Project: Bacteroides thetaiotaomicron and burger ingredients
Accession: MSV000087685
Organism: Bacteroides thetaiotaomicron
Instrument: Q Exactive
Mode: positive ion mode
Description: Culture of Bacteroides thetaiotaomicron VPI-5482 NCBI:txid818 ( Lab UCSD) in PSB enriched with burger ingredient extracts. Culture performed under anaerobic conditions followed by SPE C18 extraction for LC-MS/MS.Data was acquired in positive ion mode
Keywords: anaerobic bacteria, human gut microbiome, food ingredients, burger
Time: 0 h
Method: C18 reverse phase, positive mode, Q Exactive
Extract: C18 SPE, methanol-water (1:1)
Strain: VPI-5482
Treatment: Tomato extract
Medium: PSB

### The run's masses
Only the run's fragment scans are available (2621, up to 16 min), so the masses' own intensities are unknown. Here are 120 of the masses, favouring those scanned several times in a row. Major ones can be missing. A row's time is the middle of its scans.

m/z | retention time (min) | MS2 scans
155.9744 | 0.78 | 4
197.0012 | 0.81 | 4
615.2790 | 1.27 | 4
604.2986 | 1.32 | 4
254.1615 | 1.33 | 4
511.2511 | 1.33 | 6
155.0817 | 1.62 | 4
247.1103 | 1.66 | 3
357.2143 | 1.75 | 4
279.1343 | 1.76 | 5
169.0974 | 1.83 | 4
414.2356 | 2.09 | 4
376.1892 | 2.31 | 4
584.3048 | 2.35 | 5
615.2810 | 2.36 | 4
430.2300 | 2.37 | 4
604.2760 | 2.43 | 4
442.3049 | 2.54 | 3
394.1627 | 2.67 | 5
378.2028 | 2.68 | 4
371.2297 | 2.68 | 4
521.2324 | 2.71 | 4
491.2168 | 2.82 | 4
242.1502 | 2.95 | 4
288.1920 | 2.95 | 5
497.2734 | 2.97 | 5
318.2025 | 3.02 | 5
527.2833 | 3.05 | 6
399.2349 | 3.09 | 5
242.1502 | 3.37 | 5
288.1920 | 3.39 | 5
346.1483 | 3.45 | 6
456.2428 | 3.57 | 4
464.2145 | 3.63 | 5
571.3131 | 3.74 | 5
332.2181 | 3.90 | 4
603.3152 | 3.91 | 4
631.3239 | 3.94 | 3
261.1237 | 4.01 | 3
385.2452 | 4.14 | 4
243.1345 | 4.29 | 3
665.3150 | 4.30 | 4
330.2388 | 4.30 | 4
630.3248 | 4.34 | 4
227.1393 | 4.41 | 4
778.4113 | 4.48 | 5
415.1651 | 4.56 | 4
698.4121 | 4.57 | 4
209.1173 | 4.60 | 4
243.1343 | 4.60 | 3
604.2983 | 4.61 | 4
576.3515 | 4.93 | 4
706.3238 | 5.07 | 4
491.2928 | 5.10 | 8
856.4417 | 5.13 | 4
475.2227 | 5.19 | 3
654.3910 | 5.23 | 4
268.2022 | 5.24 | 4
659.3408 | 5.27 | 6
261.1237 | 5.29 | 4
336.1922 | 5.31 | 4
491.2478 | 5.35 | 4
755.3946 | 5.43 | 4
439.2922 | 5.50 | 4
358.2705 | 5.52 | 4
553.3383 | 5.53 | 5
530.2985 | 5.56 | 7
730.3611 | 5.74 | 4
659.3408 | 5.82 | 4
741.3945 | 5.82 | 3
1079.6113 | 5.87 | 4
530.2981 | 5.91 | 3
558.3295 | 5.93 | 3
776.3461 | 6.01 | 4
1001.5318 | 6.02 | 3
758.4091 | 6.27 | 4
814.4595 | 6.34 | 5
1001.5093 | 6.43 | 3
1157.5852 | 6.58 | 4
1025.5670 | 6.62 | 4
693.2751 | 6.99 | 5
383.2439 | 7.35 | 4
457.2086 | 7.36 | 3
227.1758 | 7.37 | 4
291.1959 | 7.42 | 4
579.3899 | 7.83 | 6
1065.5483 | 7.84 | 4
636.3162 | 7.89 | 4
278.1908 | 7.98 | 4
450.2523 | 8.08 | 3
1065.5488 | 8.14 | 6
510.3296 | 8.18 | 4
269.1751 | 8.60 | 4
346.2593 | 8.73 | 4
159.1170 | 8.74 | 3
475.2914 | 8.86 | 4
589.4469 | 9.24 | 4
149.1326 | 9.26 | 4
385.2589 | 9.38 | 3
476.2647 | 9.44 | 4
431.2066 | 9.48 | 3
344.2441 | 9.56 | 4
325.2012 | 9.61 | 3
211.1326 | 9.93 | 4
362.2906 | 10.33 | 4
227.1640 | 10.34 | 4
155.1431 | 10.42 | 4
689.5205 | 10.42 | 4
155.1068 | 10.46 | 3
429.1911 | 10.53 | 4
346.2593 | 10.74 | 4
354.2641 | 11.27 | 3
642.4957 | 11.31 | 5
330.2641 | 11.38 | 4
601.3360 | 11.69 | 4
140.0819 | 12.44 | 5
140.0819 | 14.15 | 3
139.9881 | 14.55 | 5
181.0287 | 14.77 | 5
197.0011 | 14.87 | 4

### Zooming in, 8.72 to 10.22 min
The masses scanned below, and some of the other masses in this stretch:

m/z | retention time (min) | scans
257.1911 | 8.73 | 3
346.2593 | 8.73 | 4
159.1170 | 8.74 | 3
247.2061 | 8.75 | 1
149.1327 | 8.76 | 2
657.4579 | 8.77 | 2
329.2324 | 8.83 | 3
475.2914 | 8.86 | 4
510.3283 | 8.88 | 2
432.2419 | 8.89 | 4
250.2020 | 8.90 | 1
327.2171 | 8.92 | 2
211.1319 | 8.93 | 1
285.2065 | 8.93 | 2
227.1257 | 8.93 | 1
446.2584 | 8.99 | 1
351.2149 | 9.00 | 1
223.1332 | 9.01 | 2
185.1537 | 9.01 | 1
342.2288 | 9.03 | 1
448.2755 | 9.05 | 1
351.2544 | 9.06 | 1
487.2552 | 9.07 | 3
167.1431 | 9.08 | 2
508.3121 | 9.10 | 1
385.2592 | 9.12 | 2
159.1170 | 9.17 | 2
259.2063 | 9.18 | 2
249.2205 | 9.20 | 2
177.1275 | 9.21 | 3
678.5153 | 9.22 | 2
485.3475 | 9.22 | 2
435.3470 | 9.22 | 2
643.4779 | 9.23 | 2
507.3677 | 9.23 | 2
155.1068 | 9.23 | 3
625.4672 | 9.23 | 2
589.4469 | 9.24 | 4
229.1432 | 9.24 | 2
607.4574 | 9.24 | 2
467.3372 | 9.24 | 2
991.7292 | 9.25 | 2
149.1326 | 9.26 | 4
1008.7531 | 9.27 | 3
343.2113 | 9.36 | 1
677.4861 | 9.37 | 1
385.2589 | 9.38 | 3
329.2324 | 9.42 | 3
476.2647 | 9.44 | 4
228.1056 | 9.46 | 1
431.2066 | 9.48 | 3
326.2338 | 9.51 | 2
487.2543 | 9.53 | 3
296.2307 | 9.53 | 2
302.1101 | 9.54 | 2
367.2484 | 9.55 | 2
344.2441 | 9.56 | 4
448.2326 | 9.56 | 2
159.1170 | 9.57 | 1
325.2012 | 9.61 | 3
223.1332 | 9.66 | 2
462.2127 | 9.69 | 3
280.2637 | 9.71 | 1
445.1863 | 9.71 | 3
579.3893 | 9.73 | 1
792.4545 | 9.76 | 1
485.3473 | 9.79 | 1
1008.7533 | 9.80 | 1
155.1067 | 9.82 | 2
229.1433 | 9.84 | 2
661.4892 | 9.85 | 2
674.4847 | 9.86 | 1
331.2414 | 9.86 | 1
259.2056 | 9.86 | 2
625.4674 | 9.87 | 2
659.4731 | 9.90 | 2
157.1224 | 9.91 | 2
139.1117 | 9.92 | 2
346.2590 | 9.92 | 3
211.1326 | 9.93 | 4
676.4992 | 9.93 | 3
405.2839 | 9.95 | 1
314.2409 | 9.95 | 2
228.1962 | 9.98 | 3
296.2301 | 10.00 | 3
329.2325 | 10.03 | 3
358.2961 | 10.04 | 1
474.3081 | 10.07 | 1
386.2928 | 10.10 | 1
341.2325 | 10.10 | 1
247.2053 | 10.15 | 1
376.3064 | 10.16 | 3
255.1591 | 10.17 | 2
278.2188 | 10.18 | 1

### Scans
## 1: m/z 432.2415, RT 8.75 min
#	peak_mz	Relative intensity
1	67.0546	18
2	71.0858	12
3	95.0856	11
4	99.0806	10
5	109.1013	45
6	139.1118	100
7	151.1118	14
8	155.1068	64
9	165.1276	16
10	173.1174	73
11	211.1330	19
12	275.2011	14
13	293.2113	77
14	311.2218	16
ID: Best ion formula, uncertain: C21H38NO6S+. Another ion of the same compound would help confirm this.
Annotated peaks:
311.2218 C18H31O4+
293.2113 C18H29O3+
275.2011 C18H27O2+
211.1330 C12H19O3+
173.1174 C9H17O3+
165.1276 C11H17O+
155.1068 C9H15O2+
151.1118 C10H15O+
139.1118 C9H15O+
109.1013 C8H13+
99.0806 C6H11O+
95.0856 C7H11+
71.0858 C5H11+
67.0546 C5H7+

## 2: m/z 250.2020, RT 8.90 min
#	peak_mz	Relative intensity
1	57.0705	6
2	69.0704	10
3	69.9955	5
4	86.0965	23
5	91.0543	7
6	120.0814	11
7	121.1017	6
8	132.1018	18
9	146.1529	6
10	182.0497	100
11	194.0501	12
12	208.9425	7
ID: Small ions: 132.1018 C6H14NO2+, 86.0965 C5H12N+, 57.0705 C4H9+. Often a marker: 86.0965 (leucine or isoleucine immonium); isomers are possible. Formula: undetermined. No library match.

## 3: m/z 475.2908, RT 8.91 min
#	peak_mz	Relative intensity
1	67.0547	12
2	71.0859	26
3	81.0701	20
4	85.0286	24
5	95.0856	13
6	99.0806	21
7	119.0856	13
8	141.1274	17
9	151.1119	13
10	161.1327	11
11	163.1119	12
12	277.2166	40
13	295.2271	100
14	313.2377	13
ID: Best ion formula, uncertain: C24H43O9+.
Annotated peaks:
313.2377 C18H33O4+
295.2271 C18H31O3+
277.2166 C18H29O2+
163.1119 C11H15O+
161.1327 C12H17+
151.1119 C10H15O+
141.1274 C9H17O+
119.0856 C9H11+
99.0806 C6H11O+
95.0856 C7H11+
85.0286 C4H5O2+
81.0701 C6H9+
71.0859 C5H11+
67.0547 C5H7+

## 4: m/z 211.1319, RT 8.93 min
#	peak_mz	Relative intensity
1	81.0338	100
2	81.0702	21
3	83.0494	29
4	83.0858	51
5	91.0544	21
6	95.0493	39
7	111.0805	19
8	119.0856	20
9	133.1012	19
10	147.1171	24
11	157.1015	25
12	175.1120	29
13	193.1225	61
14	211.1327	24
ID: Neutral losses: H2O to 193.1225. Small ions: 147.1171 C11H15+, 133.1012 C10H13+, 119.0856 C9H11+, 111.0805 C7H11O+, 95.0493 C6H7O+, 91.0544 C7H7+, 83.0858 C6H11+, 83.0494 C5H7O+, 81.0702 C6H9+, 81.0338 C5H5O+. Often a marker: 91.0544 (benzyl or tropylium); isomers are possible. Formula: undetermined. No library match.

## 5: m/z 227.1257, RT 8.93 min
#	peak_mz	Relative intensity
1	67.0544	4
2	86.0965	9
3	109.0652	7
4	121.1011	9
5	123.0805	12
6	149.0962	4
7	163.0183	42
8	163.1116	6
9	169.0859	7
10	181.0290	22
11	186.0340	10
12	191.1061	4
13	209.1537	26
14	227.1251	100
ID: Small ions: 163.1116 C11H15O+, 121.1011 C9H13+, 86.0965 C5H12N+. Often a marker: 86.0965 (leucine or isoleucine immonium); isomers are possible. Formula: undetermined. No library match.

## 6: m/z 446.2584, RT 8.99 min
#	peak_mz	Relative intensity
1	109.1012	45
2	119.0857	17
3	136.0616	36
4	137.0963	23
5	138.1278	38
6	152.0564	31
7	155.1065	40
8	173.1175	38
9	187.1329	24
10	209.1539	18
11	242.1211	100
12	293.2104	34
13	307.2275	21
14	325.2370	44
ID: Small ions: 173.1175 C9H17O3+, 155.1065 C9H15O2+, 138.1278 C9H16N+, 137.0963 C9H13O+, 136.0616 C5H6N5+, 119.0857 C9H11+, 109.1012 C8H13+. Often a marker: 136.0616 (protonated adenine); isomers are possible. Tentative formulas, best first: C22H40NO6S+ 0.15. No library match.

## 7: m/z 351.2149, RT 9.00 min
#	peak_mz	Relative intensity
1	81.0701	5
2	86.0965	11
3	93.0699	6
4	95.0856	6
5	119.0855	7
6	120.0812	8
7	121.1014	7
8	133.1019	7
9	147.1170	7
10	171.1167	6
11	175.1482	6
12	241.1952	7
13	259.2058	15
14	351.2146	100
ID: Small ions: 171.1167 C13H15+, 147.1170 C11H15+, 133.1019 C10H13+, 121.1014 C9H13+, 120.0812 C8H10N+, 119.0855 C9H11+, 95.0856 C7H11+, 93.0699 C7H9+, 86.0965 C5H12N+, 81.0701 C6H9+. Often a marker: 120.0812 (phenylalanine immonium), 86.0965 (leucine or isoleucine immonium); isomers are possible. Formula: undetermined. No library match.

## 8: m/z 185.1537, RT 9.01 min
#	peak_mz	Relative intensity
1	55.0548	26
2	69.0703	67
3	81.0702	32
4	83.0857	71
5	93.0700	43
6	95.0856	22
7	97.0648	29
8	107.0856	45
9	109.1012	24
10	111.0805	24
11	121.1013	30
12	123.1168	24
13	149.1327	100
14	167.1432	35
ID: Likely delta-Undecalactone, CCCCCCC1CCCC(=O)O1 or a close isomer (C11H20O2, [M+H]+).
Annotated peaks:
167.1432 C11H19O+ loss of H2O
149.1327 C11H17+ loss of 2 H2O
123.1168 C9H15+ loss of C2H6O2
121.1013 C9H13+
111.0805 C7H11O+ loss of C4H10O
109.1012 C8H13+ loss of C3H8O2
107.0856 C8H11+
97.0648 C6H9O+ loss of C5H12O
95.0856 C7H11+ loss of C4H10O2
93.0700 C7H9+
83.0857 C6H11+
81.0702 C6H9+
69.0703 C5H9+
55.0548 C4H7+
Ranked candidates:
delta-Undecalactone, CCCCCCC1CCCC(=O)O1 as [M+H]+ 31%
11-hydroxyundecanoic acid, O=C(O)CCCCCCCCCCO as [M+H-H2O]+ 6%
CCCCCCC1(C)CCC(=O)O1 as [M+H]+ 4%
not listed 59%

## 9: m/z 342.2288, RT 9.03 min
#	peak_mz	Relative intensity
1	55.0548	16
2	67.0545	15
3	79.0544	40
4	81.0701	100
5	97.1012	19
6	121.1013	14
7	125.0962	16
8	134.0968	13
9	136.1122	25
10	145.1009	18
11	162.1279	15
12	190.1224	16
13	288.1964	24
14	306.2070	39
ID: Best ion formula, uncertain: C18H32NO5+.
Annotated peaks:
306.2070 C18H28NO3+ loss of 2 H2O
288.1964 C18H26NO2+ loss of 3 H2O
162.1279 C11H16N+
145.1009 C11H13+
136.1122 C9H14N+
134.0968 C9H12N+
125.0962 C8H13O+
121.1013 C9H13+
97.1012 C7H13+
81.0701 C6H9+
79.0544 C6H7+
67.0545 C5H7+
55.0548 C4H7+

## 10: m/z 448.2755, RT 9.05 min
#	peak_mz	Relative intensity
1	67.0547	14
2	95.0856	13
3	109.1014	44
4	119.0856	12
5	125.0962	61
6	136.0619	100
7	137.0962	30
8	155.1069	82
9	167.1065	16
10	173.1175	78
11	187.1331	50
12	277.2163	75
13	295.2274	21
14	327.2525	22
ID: Small ions: 173.1175 C9H17O3+, 155.1069 C9H15O2+, 137.0962 C9H13O+, 136.0619 C5H6N5+, 125.0962 C8H13O+, 119.0856 C9H11+, 109.1014 C8H13+, 95.0856 C7H11+, 67.0547 C5H7+. Often a marker: 136.0619 (protonated adenine); isomers are possible. Formula: undetermined. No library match.

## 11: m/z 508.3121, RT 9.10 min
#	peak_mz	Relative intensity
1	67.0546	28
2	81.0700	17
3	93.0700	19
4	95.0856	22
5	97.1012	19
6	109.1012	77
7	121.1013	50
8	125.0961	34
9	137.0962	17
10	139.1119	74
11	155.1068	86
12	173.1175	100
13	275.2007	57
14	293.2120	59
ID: Best ion formula, uncertain: C24H46NO10+.
Annotated peaks:
275.2007 C18H27O2+
173.1175 C9H17O3+
155.1068 C9H15O2+
139.1119 C9H15O+
137.0962 C9H13O+
125.0961 C8H13O+
121.1013 C9H13+
109.1012 C8H13+
97.1012 C7H13+
95.0856 C7H11+
93.0700 C7H9+
81.0700 C6H9+
67.0546 C5H7+

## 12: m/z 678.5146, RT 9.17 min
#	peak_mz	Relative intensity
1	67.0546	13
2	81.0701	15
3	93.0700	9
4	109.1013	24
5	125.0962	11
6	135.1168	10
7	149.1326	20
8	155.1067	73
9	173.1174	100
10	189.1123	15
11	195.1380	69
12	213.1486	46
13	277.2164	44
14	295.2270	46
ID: Ion C36H72NO10+, likely [M+NH4]+ of C36H68O10; structure open.
Annotated peaks:
295.2270 C18H31O3+
277.2164 C18H29O2+
213.1486 C12H21O3+
195.1380 C12H19O2+
189.1123 C9H17O4+
173.1174 C9H17O3+
155.1067 C9H15O2+
149.1326 C11H17+
135.1168 C10H15+
125.0962 C8H13O+
109.1013 C8H13+
93.0700 C7H9+
81.0701 C6H9+
67.0546 C5H7+

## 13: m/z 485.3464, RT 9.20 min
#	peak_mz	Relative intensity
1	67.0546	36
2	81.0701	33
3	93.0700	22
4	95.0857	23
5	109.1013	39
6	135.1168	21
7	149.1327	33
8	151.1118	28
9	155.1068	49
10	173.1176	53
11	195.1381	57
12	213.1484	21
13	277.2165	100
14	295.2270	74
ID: Small ions: 173.1176 C9H17O3+, 155.1068 C9H15O2+, 151.1118 C10H15O+, 149.1327 C11H17+, 135.1168 C10H15+, 109.1013 C8H13+, 95.0857 C7H11+, 93.0700 C7H9+, 81.0701 C6H9+, 67.0546 C5H7+. Tentative formulas, best first: C27H49O7+ 0.43. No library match.

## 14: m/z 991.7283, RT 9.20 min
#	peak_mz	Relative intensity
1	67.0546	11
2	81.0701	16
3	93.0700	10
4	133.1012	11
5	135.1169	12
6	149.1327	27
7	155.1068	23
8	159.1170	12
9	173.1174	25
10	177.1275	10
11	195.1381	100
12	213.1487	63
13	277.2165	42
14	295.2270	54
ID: Small ions: 173.1174 C9H17O3+, 159.1170 C12H15+, 155.1068 C9H15O2+, 149.1327 C11H17+, 135.1169 C10H15+, 133.1012 C10H13+, 93.0700 C7H9+, 81.0701 C6H9+, 67.0546 C5H7+. Formula: undetermined. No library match.

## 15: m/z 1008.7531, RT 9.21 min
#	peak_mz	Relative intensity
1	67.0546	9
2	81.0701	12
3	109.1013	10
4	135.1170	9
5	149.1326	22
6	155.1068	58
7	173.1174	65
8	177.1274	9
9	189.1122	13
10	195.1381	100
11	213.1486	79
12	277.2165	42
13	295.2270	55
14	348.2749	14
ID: Small ions: 173.1174 C9H17O3+, 155.1068 C9H15O2+, 149.1326 C11H17+, 135.1170 C10H15+, 109.1013 C8H13+, 81.0701 C6H9+, 67.0546 C5H7+. Formula: undetermined. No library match.

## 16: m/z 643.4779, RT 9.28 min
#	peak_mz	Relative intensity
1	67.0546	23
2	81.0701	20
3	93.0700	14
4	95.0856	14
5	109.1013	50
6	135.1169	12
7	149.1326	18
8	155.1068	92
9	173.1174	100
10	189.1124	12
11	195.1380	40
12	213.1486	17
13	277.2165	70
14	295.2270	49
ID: Elutes with scan 12, and together they fit one molecule, C36H68O10, as [M+NH4]+ there and [M+H-H2O]+ here. That would make the ion C36H67O9+.
Annotated peaks:
295.2270 C18H31O3+
277.2165 C18H29O2+
213.1486 C12H21O3+
195.1380 C12H19O2+
189.1124 C9H17O4+
173.1174 C9H17O3+
155.1068 C9H15O2+
149.1326 C11H17+
135.1169 C10H15+
109.1013 C8H13+
95.0856 C7H11+
93.0700 C7H9+
81.0701 C6H9+
67.0546 C5H7+

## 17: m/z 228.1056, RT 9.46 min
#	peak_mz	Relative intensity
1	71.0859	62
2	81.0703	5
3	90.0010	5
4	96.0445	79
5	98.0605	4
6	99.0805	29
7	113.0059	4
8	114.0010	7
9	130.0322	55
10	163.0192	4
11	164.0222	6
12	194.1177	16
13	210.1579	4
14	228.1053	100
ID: Composition C11H18NO2S+; not identified further.
Annotated peaks:
228.1053 C11H18NO2S+ (precursor)
194.1177 C11H16NO2+ loss of H2S
130.0322 C5H8NOS+ loss of C6H10O
114.0010 C4H4NOS+
113.0059 C5H5OS+
99.0805 C6H11O+
98.0605 C5H8NO+
96.0445 C5H6NO+
90.0010 C2H4NOS+
81.0703 C6H9+
71.0859 C5H11+

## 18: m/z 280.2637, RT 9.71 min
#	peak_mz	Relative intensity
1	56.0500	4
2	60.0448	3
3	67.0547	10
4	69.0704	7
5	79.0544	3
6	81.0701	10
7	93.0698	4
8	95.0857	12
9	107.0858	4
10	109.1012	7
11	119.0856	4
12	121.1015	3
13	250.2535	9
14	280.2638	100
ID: Composition C18H34NO+; not identified further.
Annotated peaks:
280.2638 C18H34NO+ (precursor)
250.2535 C17H32N+ loss of CH2O
121.1015 C9H13+
119.0856 C9H11+
109.1012 C8H13+
107.0858 C8H11+
95.0857 C7H11+
93.0698 C7H9+
81.0701 C6H9+
79.0544 C6H7+
69.0704 C5H9+
67.0547 C5H7+
60.0448 C2H6NO+
56.0500 C3H6N+

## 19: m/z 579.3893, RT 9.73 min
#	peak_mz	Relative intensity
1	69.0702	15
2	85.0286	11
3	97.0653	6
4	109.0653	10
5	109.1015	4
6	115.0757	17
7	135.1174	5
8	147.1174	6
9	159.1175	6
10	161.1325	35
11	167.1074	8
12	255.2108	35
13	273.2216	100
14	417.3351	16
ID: Likely Timosaponin a1, CC1CCC2(OC1)OC1CC3C4CCC5CC(OC6OC(CO)C(O)C(O)C6O)CCC5(C)C4CCC3(C)C1C2C or a close isomer (C33H54O8, [M+H]+).
Annotated peaks:
417.3351 C27H45O3+
273.2216 C19H29O+
255.2108 C19H27+
167.1074 C10H15O2+
161.1325 C12H17+
159.1175 C12H15+
147.1174 C11H15+
135.1174 C10H15+
115.0757 C6H11O2+
109.0653 C7H9O+
97.0653 C6H9O+
85.0286 C4H5O2+
69.0702 C5H9+
Ranked candidates:
Timosaponin a1, CC1CCC2(OC1)OC1CC3C4CCC5CC(OC6OC(CO)C(O)C(O)C6O)CCC5(C)C4CCC3(C)C1C2C as [M+H]+ 25%
Asparagoside B, CC(CCC1(O)OC2CC3C4CCC5CC(O)CCC5(C)C4CCC3(C)C2C1C)COC1OC(CO)C(O)C(O)C1O as [M+H-H2O]+ 5%
CC1CCC2(OC1)OC1CC3C4CCC5CC(OC(O)C(O)=C(O)C(O)CCO)CCC5(C)C4CCC3(C)C1C2C as [M+H]+ 3%
not listed 67%

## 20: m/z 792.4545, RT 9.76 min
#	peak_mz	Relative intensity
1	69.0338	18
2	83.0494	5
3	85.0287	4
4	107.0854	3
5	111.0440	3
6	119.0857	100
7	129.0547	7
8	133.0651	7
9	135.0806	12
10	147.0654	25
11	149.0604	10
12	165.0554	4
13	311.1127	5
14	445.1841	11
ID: Small ions: 147.0654 C6H11O4+, 135.0806 C9H11O+, 129.0547 C6H9O3+, 119.0857 C9H11+, 83.0494 C5H7O+, 69.0338 C4H5O+. Formula: undetermined. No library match.

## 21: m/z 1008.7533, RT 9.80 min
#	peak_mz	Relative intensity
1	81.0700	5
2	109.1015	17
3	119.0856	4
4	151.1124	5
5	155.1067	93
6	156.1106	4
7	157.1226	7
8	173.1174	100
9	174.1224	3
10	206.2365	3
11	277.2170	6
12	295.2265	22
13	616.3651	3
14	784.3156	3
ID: Small ions: 173.1174 C9H17O3+, 157.1226 C9H17O2+, 155.1067 C9H15O2+, 109.1015 C8H13+, 81.0700 C6H9+. Formula: undetermined. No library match.

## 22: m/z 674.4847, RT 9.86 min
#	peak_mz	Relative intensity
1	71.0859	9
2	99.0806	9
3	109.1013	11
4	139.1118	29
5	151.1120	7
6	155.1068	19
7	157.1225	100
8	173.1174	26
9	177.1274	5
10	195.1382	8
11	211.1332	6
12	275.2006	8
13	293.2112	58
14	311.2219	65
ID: Best ion formula, uncertain: C36H68NO10+.
Annotated peaks:
311.2219 C18H31O4+
293.2112 C18H29O3+
275.2006 C18H27O2+
211.1332 C12H19O3+
195.1382 C12H19O2+
177.1274 C12H17O+
173.1174 C9H17O3+
157.1225 C9H17O2+
155.1068 C9H15O2+
151.1120 C10H15O+
139.1118 C9H15O+
109.1013 C8H13+
99.0806 C6H11O+
71.0859 C5H11+

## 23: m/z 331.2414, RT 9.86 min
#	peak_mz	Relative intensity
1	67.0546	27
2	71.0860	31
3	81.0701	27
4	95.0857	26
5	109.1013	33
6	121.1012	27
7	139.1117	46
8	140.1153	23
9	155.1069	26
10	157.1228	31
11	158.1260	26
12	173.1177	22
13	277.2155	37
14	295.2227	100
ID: Small ions: 157.1228 C9H17O2+, 155.1069 C9H15O2+, 139.1117 C9H15O+, 121.1012 C9H13+, 109.1013 C8H13+, 95.0857 C7H11+, 81.0701 C6H9+, 71.0860 C5H11+, 67.0546 C5H7+. Formula: undetermined. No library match.

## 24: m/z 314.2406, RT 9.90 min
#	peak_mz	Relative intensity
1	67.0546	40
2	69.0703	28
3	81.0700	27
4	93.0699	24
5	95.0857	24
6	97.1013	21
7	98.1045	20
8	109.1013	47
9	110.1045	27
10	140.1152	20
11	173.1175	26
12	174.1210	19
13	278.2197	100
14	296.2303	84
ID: Composition C18H33O4+; not identified further. What was isolated is the M+1 isotope of that ion.

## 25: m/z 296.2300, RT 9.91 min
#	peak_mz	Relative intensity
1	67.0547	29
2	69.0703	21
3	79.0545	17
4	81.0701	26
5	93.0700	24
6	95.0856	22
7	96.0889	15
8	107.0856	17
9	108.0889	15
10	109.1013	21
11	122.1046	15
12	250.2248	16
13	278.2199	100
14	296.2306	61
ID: Composition C18H31O3+; not identified further. What was isolated is the M+1 isotope of that ion.

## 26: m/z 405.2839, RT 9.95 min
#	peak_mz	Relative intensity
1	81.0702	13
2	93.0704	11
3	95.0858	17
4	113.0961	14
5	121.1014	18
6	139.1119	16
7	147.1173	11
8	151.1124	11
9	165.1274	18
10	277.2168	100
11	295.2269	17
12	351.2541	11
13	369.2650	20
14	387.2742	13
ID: Tentatively the lipid MG 18:1;O3 (C21H40O7, [M+H]+).
Annotated peaks:
387.2742 C21H39O6+ loss of H2O
369.2650 C21H37O5+ loss of 2 H2O
351.2541 C21H35O4+ loss of 3 H2O
295.2269 C18H31O3+
277.2168 C18H29O2+
165.1274 C11H17O+
151.1124 C10H15O+
147.1173 C11H15+
139.1119 C9H15O+
121.1014 C9H13+
113.0961 C7H13O+
95.0858 C7H11+
93.0704 C7H9+
81.0702 C6H9+

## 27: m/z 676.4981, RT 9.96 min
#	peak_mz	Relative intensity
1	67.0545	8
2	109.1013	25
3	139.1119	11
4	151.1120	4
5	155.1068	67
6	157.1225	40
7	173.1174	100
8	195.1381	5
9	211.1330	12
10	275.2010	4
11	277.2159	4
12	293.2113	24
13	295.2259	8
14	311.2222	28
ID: Best ion formula, uncertain: C36H70NO10+.
Annotated peaks:
311.2222 C18H31O4+
295.2259 C18H31O3+
293.2113 C18H29O3+
277.2159 C18H29O2+
211.1330 C12H19O3+
195.1381 C12H19O2+
173.1174 C9H17O3+
157.1225 C9H17O2+
155.1068 C9H15O2+
151.1120 C10H15O+
139.1119 C9H15O+
109.1013 C8H13+
67.0545 C5H7+

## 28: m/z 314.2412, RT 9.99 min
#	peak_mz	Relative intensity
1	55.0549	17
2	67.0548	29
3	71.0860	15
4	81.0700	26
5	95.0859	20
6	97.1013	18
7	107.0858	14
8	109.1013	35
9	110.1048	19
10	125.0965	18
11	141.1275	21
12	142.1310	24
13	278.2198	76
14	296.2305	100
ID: Composition C18H33O4+; not identified further. What was isolated is the M+1 isotope of that ion.

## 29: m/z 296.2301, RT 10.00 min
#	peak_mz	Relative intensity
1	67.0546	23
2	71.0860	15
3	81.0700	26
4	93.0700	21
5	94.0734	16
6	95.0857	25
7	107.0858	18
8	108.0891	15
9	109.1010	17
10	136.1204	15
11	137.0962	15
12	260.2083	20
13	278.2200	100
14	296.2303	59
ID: Composition C18H31O3+; not identified further. What was isolated is the M+1 isotope of that ion.

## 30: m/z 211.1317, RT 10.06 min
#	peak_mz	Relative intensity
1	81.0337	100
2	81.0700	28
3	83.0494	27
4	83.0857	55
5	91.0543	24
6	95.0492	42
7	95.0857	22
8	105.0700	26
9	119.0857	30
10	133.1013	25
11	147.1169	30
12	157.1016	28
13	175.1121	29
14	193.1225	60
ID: Small ions: 147.1169 C11H15+, 133.1013 C10H13+, 119.0857 C9H11+, 105.0700 C8H9+, 95.0857 C7H11+, 95.0492 C6H7O+, 91.0543 C7H7+, 83.0857 C6H11+, 83.0494 C5H7O+, 81.0700 C6H9+, 81.0337 C5H5O+. Often a marker: 91.0543 (benzyl or tropylium); isomers are possible. Formula: undetermined. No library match.

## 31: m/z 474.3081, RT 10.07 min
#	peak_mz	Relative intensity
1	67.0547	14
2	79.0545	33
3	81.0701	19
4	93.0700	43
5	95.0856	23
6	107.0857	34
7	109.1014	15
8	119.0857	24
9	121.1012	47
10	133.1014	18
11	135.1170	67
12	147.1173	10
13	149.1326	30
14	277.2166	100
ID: Ion C24H44NO8+, likely [M+NH4]+ of C24H40O8; structure open.
Annotated peaks:
277.2166 C18H29O2+
149.1326 C11H17+
147.1173 C11H15+
135.1170 C10H15+
133.1014 C10H13+
121.1012 C9H13+
119.0857 C9H11+
109.1014 C8H13+
107.0857 C8H11+
95.0856 C7H11+
93.0700 C7H9+
81.0701 C6H9+
79.0545 C6H7+
67.0547 C5H7+

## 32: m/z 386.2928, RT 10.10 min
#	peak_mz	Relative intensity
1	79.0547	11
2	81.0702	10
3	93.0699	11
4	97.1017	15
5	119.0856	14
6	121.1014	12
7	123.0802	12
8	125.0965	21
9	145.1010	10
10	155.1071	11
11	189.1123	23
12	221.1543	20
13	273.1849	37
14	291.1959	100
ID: Small ions: 155.1071 C9H15O2+, 145.1010 C11H13+, 125.0965 C8H13O+, 121.1014 C9H13+, 119.0856 C9H11+, 97.1017 C7H13+, 93.0699 C7H9+, 81.0702 C6H9+, 79.0547 C6H7+. Formula: undetermined. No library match.

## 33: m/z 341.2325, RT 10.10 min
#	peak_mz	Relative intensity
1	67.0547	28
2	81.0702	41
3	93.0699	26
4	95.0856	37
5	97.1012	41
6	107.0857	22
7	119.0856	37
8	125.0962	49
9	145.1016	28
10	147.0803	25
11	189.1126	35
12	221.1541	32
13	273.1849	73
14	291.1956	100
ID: Best ion formula, uncertain: C19H33O5+.
Annotated peaks:
291.1956 C18H27O3+
273.1849 C18H25O2+
221.1541 C14H21O2+
189.1126 C9H17O4+
147.0803 C10H11O+
145.1016 C11H13+
125.0962 C8H13O+
119.0856 C9H11+
107.0857 C8H11+
97.1012 C7H13+
95.0856 C7H11+
93.0699 C7H9+
81.0702 C6H9+
67.0547 C5H7+

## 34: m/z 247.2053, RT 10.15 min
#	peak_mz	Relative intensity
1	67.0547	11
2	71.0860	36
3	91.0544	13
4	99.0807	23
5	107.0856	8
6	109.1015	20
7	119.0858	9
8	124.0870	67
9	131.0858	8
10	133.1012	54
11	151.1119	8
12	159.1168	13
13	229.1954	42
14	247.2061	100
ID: Composition C17H27O+; not identified further.
Annotated peaks:
247.2061 C17H27O+ (precursor)
229.1954 C17H25+ loss of H2O
159.1168 C12H15+ loss of C5H12O
151.1119 C10H15O+ loss of C7H12
133.1012 C10H13+
131.0858 C10H11+
119.0858 C9H11+
109.1015 C8H13+
107.0856 C8H11+
99.0807 C6H11O+
91.0544 C7H7+
71.0860 C5H11+
67.0547 C5H7+

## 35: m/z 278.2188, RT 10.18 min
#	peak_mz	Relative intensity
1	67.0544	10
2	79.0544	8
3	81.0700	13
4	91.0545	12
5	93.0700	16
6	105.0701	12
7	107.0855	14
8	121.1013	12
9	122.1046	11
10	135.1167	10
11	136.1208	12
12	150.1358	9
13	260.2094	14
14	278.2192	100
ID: Best ion formula, uncertain: C18H29O2+. What was isolated is the M+1 isotope of that ion.

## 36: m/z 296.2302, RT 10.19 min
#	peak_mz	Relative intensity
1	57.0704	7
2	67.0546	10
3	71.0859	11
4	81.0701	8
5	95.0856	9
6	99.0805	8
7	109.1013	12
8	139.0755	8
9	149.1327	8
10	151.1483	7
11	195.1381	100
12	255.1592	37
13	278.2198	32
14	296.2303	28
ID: Composition C18H31O3+; not identified further. What was isolated is the M+1 isotope of that ion.

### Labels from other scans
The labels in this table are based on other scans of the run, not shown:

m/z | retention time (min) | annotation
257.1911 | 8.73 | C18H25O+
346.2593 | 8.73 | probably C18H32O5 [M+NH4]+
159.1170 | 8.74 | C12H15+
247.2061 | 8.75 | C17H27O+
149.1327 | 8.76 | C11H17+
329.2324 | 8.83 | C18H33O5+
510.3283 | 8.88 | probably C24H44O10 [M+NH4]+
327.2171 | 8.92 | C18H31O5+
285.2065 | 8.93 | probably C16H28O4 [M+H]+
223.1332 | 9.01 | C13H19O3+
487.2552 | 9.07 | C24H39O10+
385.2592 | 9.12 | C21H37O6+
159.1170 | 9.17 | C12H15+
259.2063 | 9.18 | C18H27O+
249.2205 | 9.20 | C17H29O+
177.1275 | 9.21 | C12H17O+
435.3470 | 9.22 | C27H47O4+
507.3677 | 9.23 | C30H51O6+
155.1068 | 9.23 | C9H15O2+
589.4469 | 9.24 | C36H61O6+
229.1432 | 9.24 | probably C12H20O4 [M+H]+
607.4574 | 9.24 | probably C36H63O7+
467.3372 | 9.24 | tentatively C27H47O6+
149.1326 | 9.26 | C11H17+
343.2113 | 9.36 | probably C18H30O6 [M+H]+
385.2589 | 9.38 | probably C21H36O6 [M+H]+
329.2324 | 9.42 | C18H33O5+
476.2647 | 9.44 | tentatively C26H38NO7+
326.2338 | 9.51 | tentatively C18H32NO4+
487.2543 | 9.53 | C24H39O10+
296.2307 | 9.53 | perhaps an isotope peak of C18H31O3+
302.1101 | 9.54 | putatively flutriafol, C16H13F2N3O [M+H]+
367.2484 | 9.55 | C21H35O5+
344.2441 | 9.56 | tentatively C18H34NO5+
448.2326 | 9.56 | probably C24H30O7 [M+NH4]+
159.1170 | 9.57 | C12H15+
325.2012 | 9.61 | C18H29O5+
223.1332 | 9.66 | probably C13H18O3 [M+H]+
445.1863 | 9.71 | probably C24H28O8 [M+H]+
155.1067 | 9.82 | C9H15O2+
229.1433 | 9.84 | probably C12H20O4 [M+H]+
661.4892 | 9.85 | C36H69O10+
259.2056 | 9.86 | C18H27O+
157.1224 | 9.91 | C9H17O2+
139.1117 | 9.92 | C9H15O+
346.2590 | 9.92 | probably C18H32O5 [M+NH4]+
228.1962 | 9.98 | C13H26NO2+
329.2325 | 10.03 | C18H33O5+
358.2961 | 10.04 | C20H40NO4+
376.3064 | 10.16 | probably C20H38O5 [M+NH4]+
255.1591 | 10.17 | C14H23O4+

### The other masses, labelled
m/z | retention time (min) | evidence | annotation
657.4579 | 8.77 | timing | probably [2M+H]+ of the molecule that gives 346.2593 (C18H32O5)
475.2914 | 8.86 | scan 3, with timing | probably [M+H-H2O]+ of the molecule that gives 510.3283 (C24H44O10)
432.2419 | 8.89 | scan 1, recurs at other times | tentatively C21H38NO6S+ (perhaps background, or a peak's tail)
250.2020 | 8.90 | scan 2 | not assigned
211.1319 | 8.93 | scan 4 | not assigned
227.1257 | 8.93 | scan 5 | not assigned
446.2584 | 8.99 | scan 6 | not assigned
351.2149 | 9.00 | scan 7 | not assigned
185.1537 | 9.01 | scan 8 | likely delta-Undecalactone or an isomer, C11H20O2 [M+H]+
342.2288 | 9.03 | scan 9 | tentatively C18H32NO5+
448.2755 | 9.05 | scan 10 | not assigned
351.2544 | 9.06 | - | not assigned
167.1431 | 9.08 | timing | probably [M+H-H2O]+ of the molecule that gives 185.1537 (likely delta-Undecalactone or an isomer)
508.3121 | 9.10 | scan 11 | tentatively C24H46NO10+
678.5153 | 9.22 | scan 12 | probably C36H68O10 [M+NH4]+
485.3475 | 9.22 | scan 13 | not assigned
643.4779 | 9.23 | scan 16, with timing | probably [M+H-H2O]+ of the molecule that gives 678.5153 (C36H68O10)
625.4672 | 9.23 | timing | probably [M+H-2H2O]+ of the molecule that gives 678.5153 (C36H68O10)
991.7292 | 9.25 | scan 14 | not assigned
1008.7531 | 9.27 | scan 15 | not assigned
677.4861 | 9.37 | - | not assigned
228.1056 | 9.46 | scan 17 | C11H18NO2S+
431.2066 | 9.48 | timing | probably [M+H]+ of the molecule that gives 448.2326 (C24H30O7)
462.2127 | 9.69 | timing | probably [M+NH4]+ of the molecule that gives 445.1863 (C24H28O8)
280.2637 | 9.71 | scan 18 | C18H34NO+
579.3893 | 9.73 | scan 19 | likely Timosaponin a1 or an isomer, C33H54O8 [M+H]+
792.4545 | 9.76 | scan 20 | not assigned
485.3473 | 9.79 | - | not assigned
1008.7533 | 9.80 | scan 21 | not assigned
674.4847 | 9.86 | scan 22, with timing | probably [2M+NH4]+ of the molecule that gives 346.2590 (C18H32O5)
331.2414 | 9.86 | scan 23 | not assigned
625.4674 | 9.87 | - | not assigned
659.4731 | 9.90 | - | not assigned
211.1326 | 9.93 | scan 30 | not assigned
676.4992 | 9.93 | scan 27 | tentatively C36H70NO10+
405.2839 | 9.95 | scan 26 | tentatively MG 18:1;O3, C21H40O7 [M+H]+
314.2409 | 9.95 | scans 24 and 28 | perhaps an isotope peak of C18H33O4+
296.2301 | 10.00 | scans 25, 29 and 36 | perhaps an isotope peak of C18H31O3+
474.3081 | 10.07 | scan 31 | probably C24H40O8 [M+NH4]+
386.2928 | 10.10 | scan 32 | not assigned
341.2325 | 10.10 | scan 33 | tentatively C19H33O5+
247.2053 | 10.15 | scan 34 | C17H27O+
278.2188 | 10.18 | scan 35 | perhaps an isotope peak of C18H29O2+

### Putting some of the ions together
- At 8.73 min, 2 masses probably come from one molecule, C18H32O5: 346.2593 [M+NH4]+ and 657.4579 [2M+H]+.
- At 8.88 min, 2 masses probably come from one molecule, C24H44O10: 510.3283 [M+NH4]+ and 475.2914 [M+H-H2O]+.
- At 9.01 min, 2 masses probably come from one molecule, likely delta-Undecalactone or an isomer (C11H20O2): 185.1537 [M+H]+ and 167.1431 [M+H-H2O]+.
- At 9.22 min, 3 masses probably come from one molecule, C36H68O10: 678.5153 [M+NH4]+, 643.4779 [M+H-H2O]+ and 625.4672 [M+H-2H2O]+.
- At 9.56 min, 2 masses probably come from one molecule, C24H30O7: 448.2326 [M+NH4]+ and 431.2066 [M+H]+.
- At 9.71 min, 2 masses probably come from one molecule, C24H28O8: 445.1863 [M+H]+ and 462.2127 [M+NH4]+.
- At 9.92 min, 2 masses probably come from one molecule, C18H32O5: 346.2590 [M+NH4]+ and 674.4847 [2M+NH4]+.